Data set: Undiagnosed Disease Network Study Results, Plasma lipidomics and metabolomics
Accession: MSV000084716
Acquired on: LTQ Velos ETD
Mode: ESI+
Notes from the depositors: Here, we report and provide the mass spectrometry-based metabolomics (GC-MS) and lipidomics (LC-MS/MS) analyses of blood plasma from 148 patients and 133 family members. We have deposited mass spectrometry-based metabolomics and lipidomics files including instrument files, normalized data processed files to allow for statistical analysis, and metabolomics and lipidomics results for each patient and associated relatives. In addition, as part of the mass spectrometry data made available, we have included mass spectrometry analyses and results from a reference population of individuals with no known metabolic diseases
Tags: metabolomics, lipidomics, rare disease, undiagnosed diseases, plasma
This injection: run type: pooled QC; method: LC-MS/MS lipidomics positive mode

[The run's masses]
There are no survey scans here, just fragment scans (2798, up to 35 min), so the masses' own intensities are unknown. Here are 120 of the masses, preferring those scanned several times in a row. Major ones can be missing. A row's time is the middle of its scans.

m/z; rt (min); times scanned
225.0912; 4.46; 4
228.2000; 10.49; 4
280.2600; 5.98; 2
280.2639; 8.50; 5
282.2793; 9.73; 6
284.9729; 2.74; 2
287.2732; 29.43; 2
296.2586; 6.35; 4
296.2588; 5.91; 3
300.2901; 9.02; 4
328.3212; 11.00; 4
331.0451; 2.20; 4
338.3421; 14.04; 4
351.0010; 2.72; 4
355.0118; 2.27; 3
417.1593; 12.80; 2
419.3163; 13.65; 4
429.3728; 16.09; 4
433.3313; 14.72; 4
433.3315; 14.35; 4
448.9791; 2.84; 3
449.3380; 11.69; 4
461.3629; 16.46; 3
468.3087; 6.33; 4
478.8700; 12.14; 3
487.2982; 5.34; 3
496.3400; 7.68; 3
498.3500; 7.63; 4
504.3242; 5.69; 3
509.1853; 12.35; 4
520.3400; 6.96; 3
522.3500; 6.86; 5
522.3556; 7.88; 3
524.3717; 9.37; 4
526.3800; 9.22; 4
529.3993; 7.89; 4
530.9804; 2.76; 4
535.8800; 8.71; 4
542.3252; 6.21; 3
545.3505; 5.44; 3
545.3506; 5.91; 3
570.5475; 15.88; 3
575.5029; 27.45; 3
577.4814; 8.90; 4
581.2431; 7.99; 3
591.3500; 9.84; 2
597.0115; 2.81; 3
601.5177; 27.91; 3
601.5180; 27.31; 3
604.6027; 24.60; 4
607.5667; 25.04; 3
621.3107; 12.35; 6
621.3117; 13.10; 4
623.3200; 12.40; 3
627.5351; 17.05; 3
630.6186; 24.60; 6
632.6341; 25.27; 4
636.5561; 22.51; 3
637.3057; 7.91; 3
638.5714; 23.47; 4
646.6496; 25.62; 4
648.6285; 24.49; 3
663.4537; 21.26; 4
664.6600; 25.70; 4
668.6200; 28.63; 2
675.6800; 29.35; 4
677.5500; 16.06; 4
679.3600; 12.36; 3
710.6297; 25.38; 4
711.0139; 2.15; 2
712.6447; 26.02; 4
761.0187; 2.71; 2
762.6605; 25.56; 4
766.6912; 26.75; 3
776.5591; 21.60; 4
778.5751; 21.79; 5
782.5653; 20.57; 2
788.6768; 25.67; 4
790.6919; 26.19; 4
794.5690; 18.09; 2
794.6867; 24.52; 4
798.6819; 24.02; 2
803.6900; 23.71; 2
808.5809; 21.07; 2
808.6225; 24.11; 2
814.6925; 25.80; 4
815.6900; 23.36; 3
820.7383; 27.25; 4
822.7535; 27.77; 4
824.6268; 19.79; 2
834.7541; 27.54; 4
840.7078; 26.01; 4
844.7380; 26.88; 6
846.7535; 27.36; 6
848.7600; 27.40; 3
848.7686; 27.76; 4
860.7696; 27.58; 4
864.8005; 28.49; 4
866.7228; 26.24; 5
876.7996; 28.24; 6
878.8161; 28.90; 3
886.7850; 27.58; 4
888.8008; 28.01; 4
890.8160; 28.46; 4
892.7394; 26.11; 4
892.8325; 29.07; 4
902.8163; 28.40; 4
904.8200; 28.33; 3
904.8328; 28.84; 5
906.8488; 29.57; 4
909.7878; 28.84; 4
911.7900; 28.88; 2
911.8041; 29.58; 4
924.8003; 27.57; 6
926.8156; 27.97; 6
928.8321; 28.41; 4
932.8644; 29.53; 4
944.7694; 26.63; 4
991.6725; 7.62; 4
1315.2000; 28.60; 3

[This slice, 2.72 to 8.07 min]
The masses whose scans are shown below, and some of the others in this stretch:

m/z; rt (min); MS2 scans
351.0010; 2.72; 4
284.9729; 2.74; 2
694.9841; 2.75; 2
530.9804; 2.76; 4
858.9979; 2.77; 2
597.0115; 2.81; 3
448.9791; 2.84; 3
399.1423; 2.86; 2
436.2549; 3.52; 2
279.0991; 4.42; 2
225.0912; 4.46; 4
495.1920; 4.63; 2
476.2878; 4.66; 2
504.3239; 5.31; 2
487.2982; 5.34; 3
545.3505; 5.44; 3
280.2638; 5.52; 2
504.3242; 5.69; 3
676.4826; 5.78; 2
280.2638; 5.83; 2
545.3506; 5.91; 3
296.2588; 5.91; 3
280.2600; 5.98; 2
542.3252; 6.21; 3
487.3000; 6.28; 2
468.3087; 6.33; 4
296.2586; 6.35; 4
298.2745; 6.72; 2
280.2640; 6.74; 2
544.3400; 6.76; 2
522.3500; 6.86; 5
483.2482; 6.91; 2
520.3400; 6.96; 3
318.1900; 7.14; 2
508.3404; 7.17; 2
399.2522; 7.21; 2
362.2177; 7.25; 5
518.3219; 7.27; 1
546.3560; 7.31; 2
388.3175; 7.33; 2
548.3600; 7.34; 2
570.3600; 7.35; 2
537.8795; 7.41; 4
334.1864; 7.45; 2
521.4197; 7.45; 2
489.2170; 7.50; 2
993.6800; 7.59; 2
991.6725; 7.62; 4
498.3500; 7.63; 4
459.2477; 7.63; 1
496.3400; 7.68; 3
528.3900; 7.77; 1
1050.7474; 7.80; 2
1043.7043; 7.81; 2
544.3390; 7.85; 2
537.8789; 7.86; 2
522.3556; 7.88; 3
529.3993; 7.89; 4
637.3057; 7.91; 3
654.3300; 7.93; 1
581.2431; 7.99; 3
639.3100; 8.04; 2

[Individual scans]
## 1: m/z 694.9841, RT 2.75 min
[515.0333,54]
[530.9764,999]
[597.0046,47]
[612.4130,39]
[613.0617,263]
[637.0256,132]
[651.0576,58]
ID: Likely inorganic or metal-containing ion. This scan alone may not settle the call.

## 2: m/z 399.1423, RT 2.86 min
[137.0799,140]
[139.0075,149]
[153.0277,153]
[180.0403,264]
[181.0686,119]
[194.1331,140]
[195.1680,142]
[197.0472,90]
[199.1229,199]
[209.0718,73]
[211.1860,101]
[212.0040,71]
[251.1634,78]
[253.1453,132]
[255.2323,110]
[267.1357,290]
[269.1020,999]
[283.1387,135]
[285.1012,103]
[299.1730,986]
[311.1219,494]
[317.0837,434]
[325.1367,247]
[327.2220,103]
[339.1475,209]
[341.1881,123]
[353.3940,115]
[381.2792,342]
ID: Formula: undetermined. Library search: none.

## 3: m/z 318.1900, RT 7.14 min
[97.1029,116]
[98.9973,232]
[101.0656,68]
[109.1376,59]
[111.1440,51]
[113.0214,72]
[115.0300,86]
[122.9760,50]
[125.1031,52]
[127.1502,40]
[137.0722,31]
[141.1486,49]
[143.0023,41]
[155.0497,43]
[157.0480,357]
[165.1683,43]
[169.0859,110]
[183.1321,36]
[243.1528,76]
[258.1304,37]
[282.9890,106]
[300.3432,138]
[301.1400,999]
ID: The ion is C15H28NO6+. This scan alone may not settle the call. Some main peaks are unassigned, so the spectrum may be mixed.

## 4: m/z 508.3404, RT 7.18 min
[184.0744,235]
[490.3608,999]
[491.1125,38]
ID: Tentative composition C25H51NO7P+. Some main peaks are unassigned, so the spectrum may be mixed.

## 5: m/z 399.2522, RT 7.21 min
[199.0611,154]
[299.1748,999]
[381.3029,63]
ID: Tentative composition C18H40O7P+. This scan alone may not settle the call.

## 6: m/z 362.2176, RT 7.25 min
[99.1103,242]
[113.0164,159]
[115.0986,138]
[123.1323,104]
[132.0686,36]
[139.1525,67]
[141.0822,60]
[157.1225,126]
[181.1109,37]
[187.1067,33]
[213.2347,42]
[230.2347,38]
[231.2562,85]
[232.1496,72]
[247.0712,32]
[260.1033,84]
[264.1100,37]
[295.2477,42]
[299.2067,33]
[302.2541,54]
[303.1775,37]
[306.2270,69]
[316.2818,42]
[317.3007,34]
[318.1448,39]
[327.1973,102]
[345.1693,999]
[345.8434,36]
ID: The ion is C17H32NO7+. This scan alone may not settle the call.

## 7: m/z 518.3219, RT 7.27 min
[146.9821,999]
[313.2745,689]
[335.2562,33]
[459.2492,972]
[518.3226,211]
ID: Tentatively the lipid LPC 16:0 (C24H50NO7P, [M+Na]+).
Fragment ions: m/z 518.3226 precursor | m/z 459.2492 C21H41NaO7P+ loss of C3H9N | m/z 313.2745 C19H37O3+ | m/z 146.9821 C2H5NaO4P+

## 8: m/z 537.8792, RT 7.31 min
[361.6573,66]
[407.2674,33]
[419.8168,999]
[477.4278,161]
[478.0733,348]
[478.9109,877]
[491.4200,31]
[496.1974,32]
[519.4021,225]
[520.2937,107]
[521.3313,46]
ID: Likely inorganic or metal-containing ion. This scan alone may not settle the call.

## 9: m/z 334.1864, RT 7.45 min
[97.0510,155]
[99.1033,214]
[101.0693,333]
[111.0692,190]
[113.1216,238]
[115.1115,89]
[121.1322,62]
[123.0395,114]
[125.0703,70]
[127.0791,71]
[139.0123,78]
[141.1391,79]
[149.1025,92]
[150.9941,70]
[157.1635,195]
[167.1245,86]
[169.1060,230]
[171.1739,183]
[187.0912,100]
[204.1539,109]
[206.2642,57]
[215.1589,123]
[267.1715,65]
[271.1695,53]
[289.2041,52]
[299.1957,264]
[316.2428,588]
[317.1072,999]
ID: Tentative composition C15H28NO7+. This scan alone may not settle the call.

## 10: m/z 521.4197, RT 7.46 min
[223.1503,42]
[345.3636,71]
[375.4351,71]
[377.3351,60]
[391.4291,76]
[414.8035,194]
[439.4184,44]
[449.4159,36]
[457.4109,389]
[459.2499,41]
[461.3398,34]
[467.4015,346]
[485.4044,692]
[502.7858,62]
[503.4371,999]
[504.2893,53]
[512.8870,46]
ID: Tentative composition C32H57O5+. This scan alone may not settle the call.

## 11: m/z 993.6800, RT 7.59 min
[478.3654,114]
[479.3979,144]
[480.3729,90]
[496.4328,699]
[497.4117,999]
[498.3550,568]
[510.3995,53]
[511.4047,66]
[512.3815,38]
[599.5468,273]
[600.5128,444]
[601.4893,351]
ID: Tentative composition C48H101N2O14P2+. What was isolated is the M+2 isotope of that ion.

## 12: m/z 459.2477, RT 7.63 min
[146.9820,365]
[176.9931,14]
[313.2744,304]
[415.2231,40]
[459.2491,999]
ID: Tentatively C=COP(=O)(O)OCC(O)COC(=O)CCCCCCCCCCCCCCC or a related isomer (C21H41O7P, [M+Na]+). Likely class: Glycerophospholipids.
Structure candidates for C21H41O7P [M+Na]+, most likely first: 0.25 C=COP(=O)(O)OCC(O)COC(=O)CCCCCCCCCCCCCCC | 0.10 CCCCCCCCCCCCCCCC(=O)OCC(O)COP1(=O)OCCO1 (in silico) | 0.65 other
Fragment ions: m/z 459.2491 precursor | m/z 313.2744 C19H37O3+ loss of C2H4NaO4P | m/z 146.9820 C2H5NaO4P+

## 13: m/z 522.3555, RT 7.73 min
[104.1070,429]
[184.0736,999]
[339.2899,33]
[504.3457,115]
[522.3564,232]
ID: lysophosphatidylcholine; LPC 18:1; C26H52NO7P; [M+H]+.
Fragment ions: m/z 522.3564 precursor | m/z 504.3457 C26H51NO6P+ loss of H2O | m/z 184.0736 C5H15NO4P+ | m/z 104.1070 C5H14NO+

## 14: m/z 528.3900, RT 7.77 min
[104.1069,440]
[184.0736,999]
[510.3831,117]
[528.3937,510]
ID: Fragments with one fitting formula: 104.1069 C5H14NO+. Often a marker: 104.1069 (choline); isomers are possible. Formula: undetermined. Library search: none.

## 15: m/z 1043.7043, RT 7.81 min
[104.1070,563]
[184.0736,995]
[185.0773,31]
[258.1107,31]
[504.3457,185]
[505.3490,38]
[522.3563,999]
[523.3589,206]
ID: Comes out with scan 13, and together they fit one molecule, C26H52NO7P, as [M+H]+ there and [2M+H]+ here. The ion is then C52H105N2O14P2+.
Fragment ions: m/z 184.0736 C5H15NO4P+ | m/z 104.1070 C5H14NO+

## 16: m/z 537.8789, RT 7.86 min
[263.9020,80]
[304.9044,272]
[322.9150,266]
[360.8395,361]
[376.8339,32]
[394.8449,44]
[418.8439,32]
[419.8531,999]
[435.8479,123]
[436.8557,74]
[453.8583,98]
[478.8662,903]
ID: Likely inorganic or metal-containing ion.

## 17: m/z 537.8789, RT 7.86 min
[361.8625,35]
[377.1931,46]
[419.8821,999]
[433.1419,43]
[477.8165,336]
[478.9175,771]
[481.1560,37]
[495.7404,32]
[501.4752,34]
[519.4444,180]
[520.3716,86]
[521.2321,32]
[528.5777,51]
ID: Likely inorganic or metal-containing ion. This scan alone may not settle the call.

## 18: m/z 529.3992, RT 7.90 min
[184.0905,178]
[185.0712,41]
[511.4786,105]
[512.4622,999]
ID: Tentative composition C32H53N2O4+. This scan alone may not settle the call. Some main peaks are unassigned, so the spectrum may be mixed.

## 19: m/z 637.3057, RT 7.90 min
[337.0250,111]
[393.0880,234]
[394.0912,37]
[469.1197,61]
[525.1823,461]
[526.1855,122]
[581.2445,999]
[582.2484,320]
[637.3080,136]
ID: Tentative composition C33H51O8P2+.
Structure candidates for C33H50O8P2 [M+H]+, most likely first: 0.47 CC(C)(C)c1ccc(OP2(=O)OCC3(CO2)COP(=O)(Oc2ccc(C(C)(C)C)cc2C(C)(C)C)OC3)c(C(C)(C)C)c1 | 0.53 other
Fragment ions: m/z 637.3080 precursor | m/z 581.2445 C29H43O8P2+ loss of C4H8 | m/z 525.1823 C25H35O8P2+ loss of C8H16 | m/z 469.1197 C21H27O8P2+ loss of C12H24 | m/z 393.0880 C15H23O8P2+

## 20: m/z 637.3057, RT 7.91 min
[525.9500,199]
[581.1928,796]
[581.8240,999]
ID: Tentative composition C33H51O8P2+. Another ion of the same compound would help confirm this. Some main peaks are unassigned, so the spectrum may be mixed.

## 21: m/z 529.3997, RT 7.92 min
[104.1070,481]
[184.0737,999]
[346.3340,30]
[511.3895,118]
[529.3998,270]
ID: Mass differences fit H2O to 511.3895. Candidate ion formulas, none certain: C32H53N2O4+, score 0.86; C25H58N2O7P+, score 0.12. Top candidate: [M+H]+ of C32H52N2O4. Under C32H53N2O4+: fragments: 511.3895 C32H51N2O3+, 104.1070 C5H14NO+. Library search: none.

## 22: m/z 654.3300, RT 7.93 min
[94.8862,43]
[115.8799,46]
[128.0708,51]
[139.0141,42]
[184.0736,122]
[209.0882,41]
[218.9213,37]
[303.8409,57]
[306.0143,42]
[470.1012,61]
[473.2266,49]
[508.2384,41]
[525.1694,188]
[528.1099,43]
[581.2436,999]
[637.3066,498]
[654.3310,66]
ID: Tentative composition C33H54NO8P2+.
Structure candidates for C33H50O8P2 [M+NH4]+, most likely first: 0.32 CC(C)(C)c1ccc(OP2(=O)OCC3(CO2)COP(=O)(Oc2ccc(C(C)(C)C)cc2C(C)(C)C)OC3)c(C(C)(C)C)c1 | 0.68 other
Fragment ions: m/z 654.3310 precursor | m/z 637.3066 C33H51O8P2+ loss of NH3 | m/z 581.2436 C29H43O8P2+ loss of C4H11N | m/z 508.2384 C26H40NO5P2+ loss of C7H14O3 | m/z 473.2266 C30H34O3P+ | m/z 184.0736 C5H15NO4P+

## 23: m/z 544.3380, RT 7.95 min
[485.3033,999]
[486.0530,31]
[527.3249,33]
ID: This mass peaks at the same time as that of scan 13, and together they fit one molecule, C26H52NO7P, as [M+H]+ there and [M+Na]+ here. That would make the ion C26H52NNaO7P+.
Fragment ions: m/z 485.3033 C26H46O6P+

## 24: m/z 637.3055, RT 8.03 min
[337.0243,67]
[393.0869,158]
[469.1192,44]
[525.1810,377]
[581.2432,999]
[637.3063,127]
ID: Tentative composition C33H51O8P2+. Another ion of the same compound would help confirm this.
Fragment ions: m/z 637.3063 precursor | m/z 581.2432 C29H43O8P2+ loss of C4H8 | m/z 525.1810 C25H35O8P2+ loss of C8H16 | m/z 469.1192 C21H27O8P2+ loss of C12H24 | m/z 393.0869 C15H23O8P2+ | m/z 337.0243 C11H15O8P2+

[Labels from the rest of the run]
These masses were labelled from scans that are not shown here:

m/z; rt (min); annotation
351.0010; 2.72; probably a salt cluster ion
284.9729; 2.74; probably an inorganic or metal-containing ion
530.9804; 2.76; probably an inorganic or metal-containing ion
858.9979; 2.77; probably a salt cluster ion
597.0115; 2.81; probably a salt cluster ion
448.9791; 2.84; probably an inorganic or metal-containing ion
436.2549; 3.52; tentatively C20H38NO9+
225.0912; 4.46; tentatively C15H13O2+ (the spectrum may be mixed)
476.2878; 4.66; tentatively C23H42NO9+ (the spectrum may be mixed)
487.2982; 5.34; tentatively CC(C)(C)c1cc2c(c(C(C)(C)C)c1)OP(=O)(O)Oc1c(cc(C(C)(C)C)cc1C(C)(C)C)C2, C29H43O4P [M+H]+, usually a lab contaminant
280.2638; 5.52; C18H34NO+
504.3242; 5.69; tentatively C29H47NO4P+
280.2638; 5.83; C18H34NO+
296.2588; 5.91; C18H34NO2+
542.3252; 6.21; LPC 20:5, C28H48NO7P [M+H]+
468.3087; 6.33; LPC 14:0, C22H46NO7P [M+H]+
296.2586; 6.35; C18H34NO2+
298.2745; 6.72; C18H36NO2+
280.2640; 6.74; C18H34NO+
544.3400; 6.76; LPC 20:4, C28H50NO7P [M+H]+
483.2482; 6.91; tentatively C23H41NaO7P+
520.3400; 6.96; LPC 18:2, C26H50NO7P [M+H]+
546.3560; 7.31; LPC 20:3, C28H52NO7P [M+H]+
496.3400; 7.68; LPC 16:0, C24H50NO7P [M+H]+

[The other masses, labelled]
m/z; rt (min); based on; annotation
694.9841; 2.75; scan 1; probably an inorganic or metal-containing ion
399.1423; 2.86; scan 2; unlabelled
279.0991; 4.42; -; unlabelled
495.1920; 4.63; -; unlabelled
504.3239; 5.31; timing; probably [M+NH4]+ of the molecule that gives 487.2982 (C29H43O4P), usually a lab contaminant
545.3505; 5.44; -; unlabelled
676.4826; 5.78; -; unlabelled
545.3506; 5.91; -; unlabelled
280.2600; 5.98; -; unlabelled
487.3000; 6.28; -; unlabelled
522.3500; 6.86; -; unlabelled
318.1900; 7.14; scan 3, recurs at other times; probably C15H28NO6+ (the spectrum may be mixed) (perhaps background, or a peak's tail)
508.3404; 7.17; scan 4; tentatively C25H51NO7P+ (the spectrum may be mixed)
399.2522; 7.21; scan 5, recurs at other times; tentatively C18H40O7P+ (perhaps background, or a peak's tail)
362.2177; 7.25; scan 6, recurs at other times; probably C17H32NO7+ (perhaps background, or a peak's tail)
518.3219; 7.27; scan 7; tentatively LPC 16:0, C24H50NO7P [M+Na]+
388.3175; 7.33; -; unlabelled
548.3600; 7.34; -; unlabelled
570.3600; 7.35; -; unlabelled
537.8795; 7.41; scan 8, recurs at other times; probably an inorganic or metal-containing ion (perhaps background, or a peak's tail)
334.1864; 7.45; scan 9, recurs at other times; tentatively C15H28NO7+ (perhaps background, or a peak's tail)
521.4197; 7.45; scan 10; tentatively C32H57O5+
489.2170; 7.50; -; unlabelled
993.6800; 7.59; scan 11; perhaps an isotope peak of C48H101N2O14P2+
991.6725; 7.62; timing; probably [2M+H]+ of the molecule that gives 496.3400 (LPC 16:0)
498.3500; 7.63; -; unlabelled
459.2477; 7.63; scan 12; tentatively C=COP(=O)(O)OCC(O)COC(=O)CCCCCCCCCCCCCCC or an isomer, C21H41O7P [M+Na]+
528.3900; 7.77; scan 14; unlabelled
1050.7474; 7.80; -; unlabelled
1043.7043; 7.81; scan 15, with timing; probably [2M+H]+ of the molecule that gives 522.3556 (LPC 18:1)
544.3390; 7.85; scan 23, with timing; probably [M+Na]+ of the molecule that gives 522.3556 (LPC 18:1)
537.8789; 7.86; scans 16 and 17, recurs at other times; probably an inorganic or metal-containing ion (perhaps background, or a peak's tail)
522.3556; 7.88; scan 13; LPC 18:1, C26H52NO7P [M+H]+
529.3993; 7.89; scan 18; tentatively C32H53N2O4+ (the spectrum may be mixed)
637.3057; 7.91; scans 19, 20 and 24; tentatively C33H51O8P2+
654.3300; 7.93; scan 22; tentatively C33H54NO8P2+
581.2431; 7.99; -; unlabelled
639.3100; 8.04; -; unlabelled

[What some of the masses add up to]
- At 5.34 min, 2 masses probably come from one molecule, tentatively CC(C)(C)c1cc2c(c(C(C)(C)C)c1)OP(=O)(O)Oc1c(cc(C(C)(C)C)cc1C(C)(C)C)C2 (C29H43O4P), usually a lab contaminant: 487.2982 [M+H]+ and 504.3239 [M+NH4]+.
- At 7.68 min, 2 masses probably come from one molecule, LPC 16:0 (C24H50NO7P): 496.3400 [M+H]+ and 991.6725 [2M+H]+.
- At 7.88 min, 3 masses probably come from one molecule, LPC 18:1 (C26H52NO7P): 522.3556 [M+H]+, 544.3390 [M+Na]+ and 1043.7043 [2M+H]+.